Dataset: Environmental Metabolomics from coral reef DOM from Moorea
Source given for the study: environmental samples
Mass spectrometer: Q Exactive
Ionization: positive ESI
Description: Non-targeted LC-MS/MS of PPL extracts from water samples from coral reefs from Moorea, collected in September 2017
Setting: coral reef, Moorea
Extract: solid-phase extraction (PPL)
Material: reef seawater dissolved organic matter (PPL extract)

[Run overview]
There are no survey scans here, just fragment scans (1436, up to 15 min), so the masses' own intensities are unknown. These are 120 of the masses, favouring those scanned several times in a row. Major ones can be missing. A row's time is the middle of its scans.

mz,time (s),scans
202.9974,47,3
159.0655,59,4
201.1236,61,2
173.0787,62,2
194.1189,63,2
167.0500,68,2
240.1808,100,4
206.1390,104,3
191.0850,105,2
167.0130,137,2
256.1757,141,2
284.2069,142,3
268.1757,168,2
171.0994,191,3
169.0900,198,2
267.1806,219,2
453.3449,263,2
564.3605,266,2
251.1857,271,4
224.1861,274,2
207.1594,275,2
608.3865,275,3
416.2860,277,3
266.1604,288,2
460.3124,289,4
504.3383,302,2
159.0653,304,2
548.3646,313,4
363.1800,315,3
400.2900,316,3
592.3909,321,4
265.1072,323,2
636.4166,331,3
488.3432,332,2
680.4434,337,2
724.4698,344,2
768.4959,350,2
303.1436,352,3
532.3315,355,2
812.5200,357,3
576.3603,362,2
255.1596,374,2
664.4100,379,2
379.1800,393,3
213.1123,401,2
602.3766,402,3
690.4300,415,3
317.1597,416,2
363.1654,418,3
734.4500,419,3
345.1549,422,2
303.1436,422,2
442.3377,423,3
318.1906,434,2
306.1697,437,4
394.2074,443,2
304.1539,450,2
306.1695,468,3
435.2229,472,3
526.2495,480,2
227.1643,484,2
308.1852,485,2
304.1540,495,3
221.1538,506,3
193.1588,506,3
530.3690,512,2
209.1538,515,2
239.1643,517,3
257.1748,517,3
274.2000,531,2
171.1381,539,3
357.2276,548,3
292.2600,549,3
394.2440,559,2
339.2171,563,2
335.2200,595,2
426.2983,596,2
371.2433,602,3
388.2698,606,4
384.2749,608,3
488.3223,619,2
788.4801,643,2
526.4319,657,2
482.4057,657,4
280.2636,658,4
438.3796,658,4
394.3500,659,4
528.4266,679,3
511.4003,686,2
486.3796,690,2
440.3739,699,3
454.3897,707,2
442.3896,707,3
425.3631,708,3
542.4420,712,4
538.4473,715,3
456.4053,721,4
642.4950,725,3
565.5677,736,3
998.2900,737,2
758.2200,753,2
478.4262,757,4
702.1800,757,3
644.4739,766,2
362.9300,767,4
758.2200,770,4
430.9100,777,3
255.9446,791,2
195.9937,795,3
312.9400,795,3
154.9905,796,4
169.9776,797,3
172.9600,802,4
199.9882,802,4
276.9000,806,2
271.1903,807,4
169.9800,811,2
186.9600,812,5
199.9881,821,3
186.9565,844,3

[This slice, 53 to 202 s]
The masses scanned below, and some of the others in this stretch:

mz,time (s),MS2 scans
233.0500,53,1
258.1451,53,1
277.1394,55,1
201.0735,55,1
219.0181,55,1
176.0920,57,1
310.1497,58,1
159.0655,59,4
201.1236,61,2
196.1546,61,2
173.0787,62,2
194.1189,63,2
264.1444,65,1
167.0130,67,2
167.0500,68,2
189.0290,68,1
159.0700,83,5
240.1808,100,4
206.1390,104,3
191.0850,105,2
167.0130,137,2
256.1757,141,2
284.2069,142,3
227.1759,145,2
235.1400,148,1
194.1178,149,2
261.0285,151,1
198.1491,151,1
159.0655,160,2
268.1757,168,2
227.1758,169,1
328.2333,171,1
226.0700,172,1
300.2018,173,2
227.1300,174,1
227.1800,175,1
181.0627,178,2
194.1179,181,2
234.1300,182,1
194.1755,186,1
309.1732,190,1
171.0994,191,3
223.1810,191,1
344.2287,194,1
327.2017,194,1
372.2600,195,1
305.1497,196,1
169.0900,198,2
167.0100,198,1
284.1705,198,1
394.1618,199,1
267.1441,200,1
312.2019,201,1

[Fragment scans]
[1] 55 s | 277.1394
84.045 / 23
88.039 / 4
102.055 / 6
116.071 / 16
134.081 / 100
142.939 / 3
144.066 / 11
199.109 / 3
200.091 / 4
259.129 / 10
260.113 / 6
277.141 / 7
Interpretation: Likely formula C11H20N2O6 ([M+H]+, ion C11H21N2O6+). Confidence 0.99.
Fragment ions: 277.141 C11H21N2O6+ (precursor); 260.113 C11H18NO6+ (NH3 lost); 259.129 C11H19N2O5+ (H2O lost); 200.091 C9H14NO4+ (C2H7NO2 lost); 144.066 C6H10NO3+; 134.081 C5H12NO3+; 116.071 C5H10NO2+; 102.055 C4H8NO2+; 88.039 C3H6NO2+; 84.045 C4H6NO+

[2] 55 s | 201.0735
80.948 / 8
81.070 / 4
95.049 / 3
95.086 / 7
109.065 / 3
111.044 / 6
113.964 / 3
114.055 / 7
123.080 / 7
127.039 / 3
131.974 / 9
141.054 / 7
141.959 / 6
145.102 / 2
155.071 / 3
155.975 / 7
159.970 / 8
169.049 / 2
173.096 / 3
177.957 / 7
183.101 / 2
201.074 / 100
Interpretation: By mass alone: 127.039 C6H7O3+. No formula scored well. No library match.

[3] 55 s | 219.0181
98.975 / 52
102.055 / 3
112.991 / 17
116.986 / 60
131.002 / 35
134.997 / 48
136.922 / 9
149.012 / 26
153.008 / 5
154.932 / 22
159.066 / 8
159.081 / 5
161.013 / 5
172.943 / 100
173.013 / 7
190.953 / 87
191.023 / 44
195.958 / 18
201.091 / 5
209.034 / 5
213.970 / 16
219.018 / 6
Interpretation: Neutral losses: CO to 191.023. No formula scored well. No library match.

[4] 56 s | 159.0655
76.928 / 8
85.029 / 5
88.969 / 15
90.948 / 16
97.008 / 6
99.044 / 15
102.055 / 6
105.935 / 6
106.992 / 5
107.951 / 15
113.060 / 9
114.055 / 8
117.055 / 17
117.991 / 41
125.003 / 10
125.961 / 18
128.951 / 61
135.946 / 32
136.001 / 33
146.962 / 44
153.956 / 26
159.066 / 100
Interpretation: Tentative composition C7H11O4+. May be an in-source fragment. Some main peaks are unassigned, so the spectrum may be mixed.

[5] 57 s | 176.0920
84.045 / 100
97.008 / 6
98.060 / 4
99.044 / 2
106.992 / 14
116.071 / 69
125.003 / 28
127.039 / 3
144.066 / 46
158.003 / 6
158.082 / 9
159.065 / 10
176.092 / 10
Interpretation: Tentatively dimethyl 2-aminopentanedioate, COC(=O)CCC(N)C(=O)OC (C7H13NO4, [M+H]+). Confidence 0.69. Likely class: Carboxylic acids and derivatives.
Fragment ions: 176.092 C7H14NO4+ (precursor); 159.065 C7H11O4+ (NH3 lost); 158.082 C7H12NO3+ (H2O lost); 144.066 C6H10NO3+ (CH4O lost); 116.071 C5H10NO2+ (C2H4O2 lost); 98.060 C5H8NO+ (C2H6O3 lost); 84.045 C4H6NO+ (C3H8O3 lost)
Structure candidates for C7H13NO4 [M+H]+, most likely first: dimethyl 2-aminopentanedioate, COC(=O)CCC(N)C(=O)OC, p=69%; not listed, p=31%

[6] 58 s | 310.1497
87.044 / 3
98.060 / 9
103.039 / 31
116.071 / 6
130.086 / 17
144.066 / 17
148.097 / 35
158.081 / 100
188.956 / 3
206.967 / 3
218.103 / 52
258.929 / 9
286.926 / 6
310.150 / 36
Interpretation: The ion is C12H24NO8+. Confidence 0.97.
Fragment ions: 310.150 C12H24NO8+ (precursor); 218.103 C9H16NO5+ (C3H8O3 lost); 158.081 C7H12NO3+; 148.097 C6H14NO3+; 144.066 C6H10NO3+; 130.086 C6H12NO2+; 116.071 C5H10NO2+; 103.039 C4H7O3+; 98.060 C5H8NO+

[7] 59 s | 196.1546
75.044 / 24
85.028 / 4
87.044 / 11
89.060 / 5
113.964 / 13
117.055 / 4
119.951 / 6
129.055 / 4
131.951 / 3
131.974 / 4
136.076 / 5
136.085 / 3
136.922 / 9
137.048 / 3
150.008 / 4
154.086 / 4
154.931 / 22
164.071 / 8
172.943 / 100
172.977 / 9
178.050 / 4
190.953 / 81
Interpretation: Reads as inorganic or metal-containing ion. Confidence 0.80.

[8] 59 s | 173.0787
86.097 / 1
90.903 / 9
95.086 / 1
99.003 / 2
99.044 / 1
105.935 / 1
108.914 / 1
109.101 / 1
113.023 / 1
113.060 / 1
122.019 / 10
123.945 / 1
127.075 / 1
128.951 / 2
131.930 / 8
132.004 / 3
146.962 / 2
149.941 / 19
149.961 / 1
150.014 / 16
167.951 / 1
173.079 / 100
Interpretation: Tentative composition C6H14NaO4+. A better scan would help confirm this.

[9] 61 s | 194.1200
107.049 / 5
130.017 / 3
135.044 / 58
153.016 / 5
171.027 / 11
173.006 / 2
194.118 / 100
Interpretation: Tentative composition C11H16NO2+. Confidence 0.90.
Fragment ions: 194.118 C11H16NO2+ (precursor); 135.044 C8H7O2+ (C3H9N lost); 107.049 C7H7O+ (C4H9NO lost)

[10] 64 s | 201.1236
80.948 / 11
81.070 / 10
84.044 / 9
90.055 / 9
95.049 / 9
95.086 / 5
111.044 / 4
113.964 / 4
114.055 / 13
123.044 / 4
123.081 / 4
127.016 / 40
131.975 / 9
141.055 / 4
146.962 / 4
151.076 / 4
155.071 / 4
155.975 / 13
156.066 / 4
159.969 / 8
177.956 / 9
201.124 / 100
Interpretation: Tentative composition C9H17N2O3+.

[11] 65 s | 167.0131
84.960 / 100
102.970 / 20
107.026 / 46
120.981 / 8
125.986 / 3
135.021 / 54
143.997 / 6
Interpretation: Likely calcium adduct ion: CaC5H7N2O2+. A better scan would help confirm this. Confidence 0.87.

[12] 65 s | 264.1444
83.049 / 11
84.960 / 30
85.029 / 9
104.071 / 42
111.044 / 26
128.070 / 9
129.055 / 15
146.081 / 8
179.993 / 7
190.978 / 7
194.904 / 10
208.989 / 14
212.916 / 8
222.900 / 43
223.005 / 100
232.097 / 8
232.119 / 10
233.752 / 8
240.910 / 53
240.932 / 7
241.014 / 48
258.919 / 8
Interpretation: The ion is C11H22NO6+. A better scan would help confirm this. Some main peaks are unassigned, so the spectrum may be mixed.

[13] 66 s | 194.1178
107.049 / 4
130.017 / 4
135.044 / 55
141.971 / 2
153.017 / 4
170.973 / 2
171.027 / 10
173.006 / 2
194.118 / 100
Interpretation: The ion is C11H16NO2+. A better scan would help confirm this. Confidence 0.95.
Fragment ions: 194.118 C11H16NO2+ (precursor); 135.044 C8H7O2+ (C3H9N lost); 107.049 C7H7O+ (C4H9NO lost)

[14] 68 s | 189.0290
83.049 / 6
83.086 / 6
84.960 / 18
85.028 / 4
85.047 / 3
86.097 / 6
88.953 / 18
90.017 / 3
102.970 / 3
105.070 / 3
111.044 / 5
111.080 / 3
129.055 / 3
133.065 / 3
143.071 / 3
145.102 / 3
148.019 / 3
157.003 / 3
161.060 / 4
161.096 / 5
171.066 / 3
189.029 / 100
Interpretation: Neutral losses: CH4O to 157.003. By mass alone: 111.044 C6H7O2+, 85.028 C4H5O2+. No formula scored well. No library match.

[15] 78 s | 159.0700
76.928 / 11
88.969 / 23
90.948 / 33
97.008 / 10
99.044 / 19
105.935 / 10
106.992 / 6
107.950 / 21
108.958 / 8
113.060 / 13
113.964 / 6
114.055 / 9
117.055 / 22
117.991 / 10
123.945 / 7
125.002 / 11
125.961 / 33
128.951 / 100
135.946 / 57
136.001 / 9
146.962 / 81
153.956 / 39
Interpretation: Reads as inorganic or metal-containing ion. A better scan would help confirm this. Confidence 0.78.

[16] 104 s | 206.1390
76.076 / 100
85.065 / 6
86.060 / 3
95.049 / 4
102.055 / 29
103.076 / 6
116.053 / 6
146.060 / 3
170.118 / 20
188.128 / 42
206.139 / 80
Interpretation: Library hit: Dexpanthenol; C9H19NO4; [M+H]+; CC(C)(CO)C(O)C(=O)NCCCO.
Fragment ions: 206.139 C9H20NO4+ (precursor); 188.128 C9H18NO3+ (H2O lost); 170.118 C9H16NO2+ (2 H2O lost); 103.076 C5H11O2+ (*C(O)C(C)(C)CO); 102.055 C4H8NO2+ (*C(=O)NCCCO); 95.049 C6H7O+; 86.060 C4H8NO+; 85.065 C5H9O+; 76.076 C3H10NO+

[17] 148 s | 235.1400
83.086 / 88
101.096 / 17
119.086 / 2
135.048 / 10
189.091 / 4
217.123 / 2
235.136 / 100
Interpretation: By mass alone: 101.096 C6H13O+, 83.086 C6H11+. No formula scored well. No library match.

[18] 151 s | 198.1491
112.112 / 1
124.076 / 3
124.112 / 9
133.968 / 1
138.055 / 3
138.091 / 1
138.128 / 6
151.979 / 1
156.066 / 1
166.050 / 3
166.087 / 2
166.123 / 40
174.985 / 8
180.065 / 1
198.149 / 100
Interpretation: The ion is C11H20NO2+. Confidence 0.99.
Fragment ions: 198.149 C11H20NO2+ (precursor); 166.123 C10H16NO+ (CH4O lost); 138.128 C9H16N+ (C2H4O2 lost); 124.112 C8H14N+ (C3H6O2 lost); 124.076 C7H10NO+ (C4H10O lost)

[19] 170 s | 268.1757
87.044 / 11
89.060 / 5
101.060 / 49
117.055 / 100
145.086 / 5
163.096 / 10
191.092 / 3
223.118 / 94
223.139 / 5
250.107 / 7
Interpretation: The ion is C11H26NO6+. Confidence 0.99. Likely class: Carboxylic acids and derivatives.
Fragment ions: 223.118 C9H19O6+ (C2H7N lost); 163.096 C7H15O4+; 145.086 C7H13O3+; 117.055 C5H9O3+; 101.060 C5H9O2+; 89.060 C4H9O2+; 87.044 C4H7O2+

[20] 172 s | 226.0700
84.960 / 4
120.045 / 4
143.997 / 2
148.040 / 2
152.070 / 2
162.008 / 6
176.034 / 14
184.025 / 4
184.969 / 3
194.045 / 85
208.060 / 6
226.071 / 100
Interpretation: Likely formula C10H11NO5 ([M+H]+, ion C10H12NO5+). Confidence 0.95.
Fragment ions: 226.071 C10H12NO5+ (precursor); 208.060 C10H10NO4+ (H2O lost); 194.045 C9H8NO4+ (CH4O lost); 184.025 C7H6NO5+ (C3H6 lost); 176.034 C9H6NO3+; 120.045 C7H6NO+

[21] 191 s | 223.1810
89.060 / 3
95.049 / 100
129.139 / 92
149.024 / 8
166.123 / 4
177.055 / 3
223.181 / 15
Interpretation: Likely formula C13H22N2O ([M+H]+, ion C13H23N2O+). Confidence 0.96.
Fragment ions: 223.181 C13H23N2O+ (precursor); 129.139 C7H17N2+ (C6H6O lost); 95.049 C6H7O+
Structure candidates for C13H22N2O [M+H]+, most likely first: Nigragillin, CC=CC=CC(=O)N1CC(C)N(C)CC1C, p=28%; 1-(2,4,6-trimethylpiperazin-1-yl)hexa-2,4-dien-1-one, CC=CC=CC(=O)N1C(C)CN(C)CC1C, p=10%; not listed, p=62%

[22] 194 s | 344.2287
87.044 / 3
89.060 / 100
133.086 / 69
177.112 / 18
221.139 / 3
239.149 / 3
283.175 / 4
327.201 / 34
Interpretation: Best structure, with high confidence: heptaethylene glycol, OCCOCCOCCOCCOCCOCCOCCO (C14H30O8, [M+NH4]+). Confidence 0.96. Likely class: Organooxygen compounds.
Fragment ions: 327.201 C14H31O8+ (NH3 lost); 177.112 C8H17O4+ (*CCOCCOCCOCCO); 133.086 C6H13O3+ (*CCOCCOCCO); 89.060 C4H9O2+ (*CCOCCO)
Structure candidates for C14H30O8 [M+NH4]+, most likely first: heptaethylene glycol, OCCOCCOCCOCCOCCOCCOCCO, p=96%; not listed, p=4%

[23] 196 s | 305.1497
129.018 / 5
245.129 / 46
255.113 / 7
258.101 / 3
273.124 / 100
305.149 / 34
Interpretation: Likely formula C16H20N2O4 ([M+H]+, ion C16H21N2O4+). Confidence 0.95.
Fragment ions: 305.149 C16H21N2O4+ (precursor); 273.124 C15H17N2O3+ (CH4O lost); 255.113 C15H15N2O2+; 245.129 C14H17N2O2+ (C2H4O2 lost); 129.018 C5H5O4+
Structure candidates for C16H20N2O4 [M+H]+, most likely first: Tomaymycin, CC=C1CC2C(OC)Nc3cc(O)c(OC)cc3C(=O)N2C1, p=39%; not listed, p=61%

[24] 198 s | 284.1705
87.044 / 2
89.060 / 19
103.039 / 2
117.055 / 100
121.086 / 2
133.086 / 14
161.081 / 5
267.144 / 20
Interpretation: Tentatively COC(=O)COCCOCCOCCOCCO (C11H22O7, [M+NH4]+). Confidence 0.69. Likely class: Carboxylic acids and derivatives.
Fragment ions: 267.144 C11H23O7+ (NH3 lost); 133.086 C6H13O3+; 117.055 C5H9O3+; 89.060 C4H9O2+
Structure candidates for C11H22O7 [M+NH4]+, most likely first: COC(=O)COCCOCCOCCOCCO, p=69%; not listed, p=31%

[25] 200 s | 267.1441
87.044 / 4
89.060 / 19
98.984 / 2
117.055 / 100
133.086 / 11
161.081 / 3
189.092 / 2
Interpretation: Appears at about the same time as scan 24, and the two masses fit one molecule, C11H22O7, as [M+NH4]+ there and [M+H]+ here. The ion is then C11H23O7+.
Fragment ions: 133.086 C6H13O3+; 117.055 C5H9O3+; 89.060 C4H9O2+
Structure candidates for C11H22O7 [M+H]+, most likely first: COC(=O)COCCOCCOCCOCCO, p=37%; not listed, p=63%

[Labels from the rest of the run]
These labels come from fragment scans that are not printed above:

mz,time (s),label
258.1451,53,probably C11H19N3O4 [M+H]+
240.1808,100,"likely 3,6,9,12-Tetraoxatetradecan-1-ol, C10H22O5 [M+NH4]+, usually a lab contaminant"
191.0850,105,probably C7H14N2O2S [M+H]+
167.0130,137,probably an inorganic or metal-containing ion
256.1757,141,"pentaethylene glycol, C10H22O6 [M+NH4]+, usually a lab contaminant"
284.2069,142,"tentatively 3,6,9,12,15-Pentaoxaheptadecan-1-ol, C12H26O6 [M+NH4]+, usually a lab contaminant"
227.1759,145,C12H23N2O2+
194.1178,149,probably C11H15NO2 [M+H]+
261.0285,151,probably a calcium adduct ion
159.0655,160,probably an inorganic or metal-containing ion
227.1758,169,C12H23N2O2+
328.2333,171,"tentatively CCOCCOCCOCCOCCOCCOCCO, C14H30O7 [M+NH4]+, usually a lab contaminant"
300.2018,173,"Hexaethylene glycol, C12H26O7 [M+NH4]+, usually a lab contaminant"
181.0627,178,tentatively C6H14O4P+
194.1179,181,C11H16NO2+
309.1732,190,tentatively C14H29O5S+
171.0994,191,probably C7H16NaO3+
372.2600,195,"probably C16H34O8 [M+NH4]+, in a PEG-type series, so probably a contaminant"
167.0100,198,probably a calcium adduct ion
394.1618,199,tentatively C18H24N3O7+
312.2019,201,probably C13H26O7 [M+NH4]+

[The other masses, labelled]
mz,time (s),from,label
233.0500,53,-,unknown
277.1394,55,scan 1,probably C11H20N2O6 [M+H]+
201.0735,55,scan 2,unknown
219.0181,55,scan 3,unknown
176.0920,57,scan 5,"tentatively dimethyl 2-aminopentanedioate, C7H13NO4 [M+H]+"
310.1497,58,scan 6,C12H24NO8+
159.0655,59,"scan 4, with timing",probably [M+H-NH3]+ of the molecule that gives 176.0920 (tentatively dimethyl 2-aminopentanedioate)
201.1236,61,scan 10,tentatively C9H17N2O3+
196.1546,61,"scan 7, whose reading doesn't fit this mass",unknown
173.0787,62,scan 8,tentatively C6H14NaO4+
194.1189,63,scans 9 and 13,tentatively C11H16NO2+
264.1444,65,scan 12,probably C11H22NO6+ (the spectrum may be mixed)
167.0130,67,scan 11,probably a calcium adduct ion
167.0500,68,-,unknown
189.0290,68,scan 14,unknown
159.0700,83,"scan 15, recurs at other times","probably an inorganic or metal-containing ion (perhaps background, or a peak's tail)"
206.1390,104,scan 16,"putatively Dexpanthenol, C9H19NO4 [M+H]+"
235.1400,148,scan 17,unknown
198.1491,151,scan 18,C11H20NO2+
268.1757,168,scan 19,C11H26NO6+
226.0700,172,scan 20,probably C10H11NO5 [M+H]+
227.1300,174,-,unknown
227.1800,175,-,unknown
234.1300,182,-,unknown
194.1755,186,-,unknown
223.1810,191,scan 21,probably C13H22N2O [M+H]+
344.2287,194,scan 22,"heptaethylene glycol, C14H30O8 [M+NH4]+, usually a lab contaminant"
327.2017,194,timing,"probably [M+H]+ of the molecule that gives 344.2287 (heptaethylene glycol), usually a lab contaminant"
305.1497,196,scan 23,probably C16H20N2O4 [M+H]+
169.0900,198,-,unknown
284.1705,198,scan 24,"tentatively COC(=O)COCCOCCOCCOCCO, C11H22O7 [M+NH4]+, usually a lab contaminant"
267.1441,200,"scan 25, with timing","probably [M+H]+ of the molecule that gives 284.1705 (tentatively COC(=O)COCCOCCOCCOCCO), usually a lab contaminant"

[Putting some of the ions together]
- At 57 s, 2 masses probably come from one molecule, tentatively dimethyl 2-aminopentanedioate (C7H13NO4): 176.0920 [M+H]+ and 159.0655 [M+H-NH3]+.
- At 194 s, 2 masses probably come from one molecule, heptaethylene glycol (C14H30O8), usually a lab contaminant: 344.2287 [M+NH4]+ and 327.2017 [M+H]+.
- At 198 s, 2 masses probably come from one molecule, tentatively COC(=O)COCCOCCOCCOCCO (C11H22O7), usually a lab contaminant: 284.1705 [M+NH4]+ and 267.1441 [M+H]+.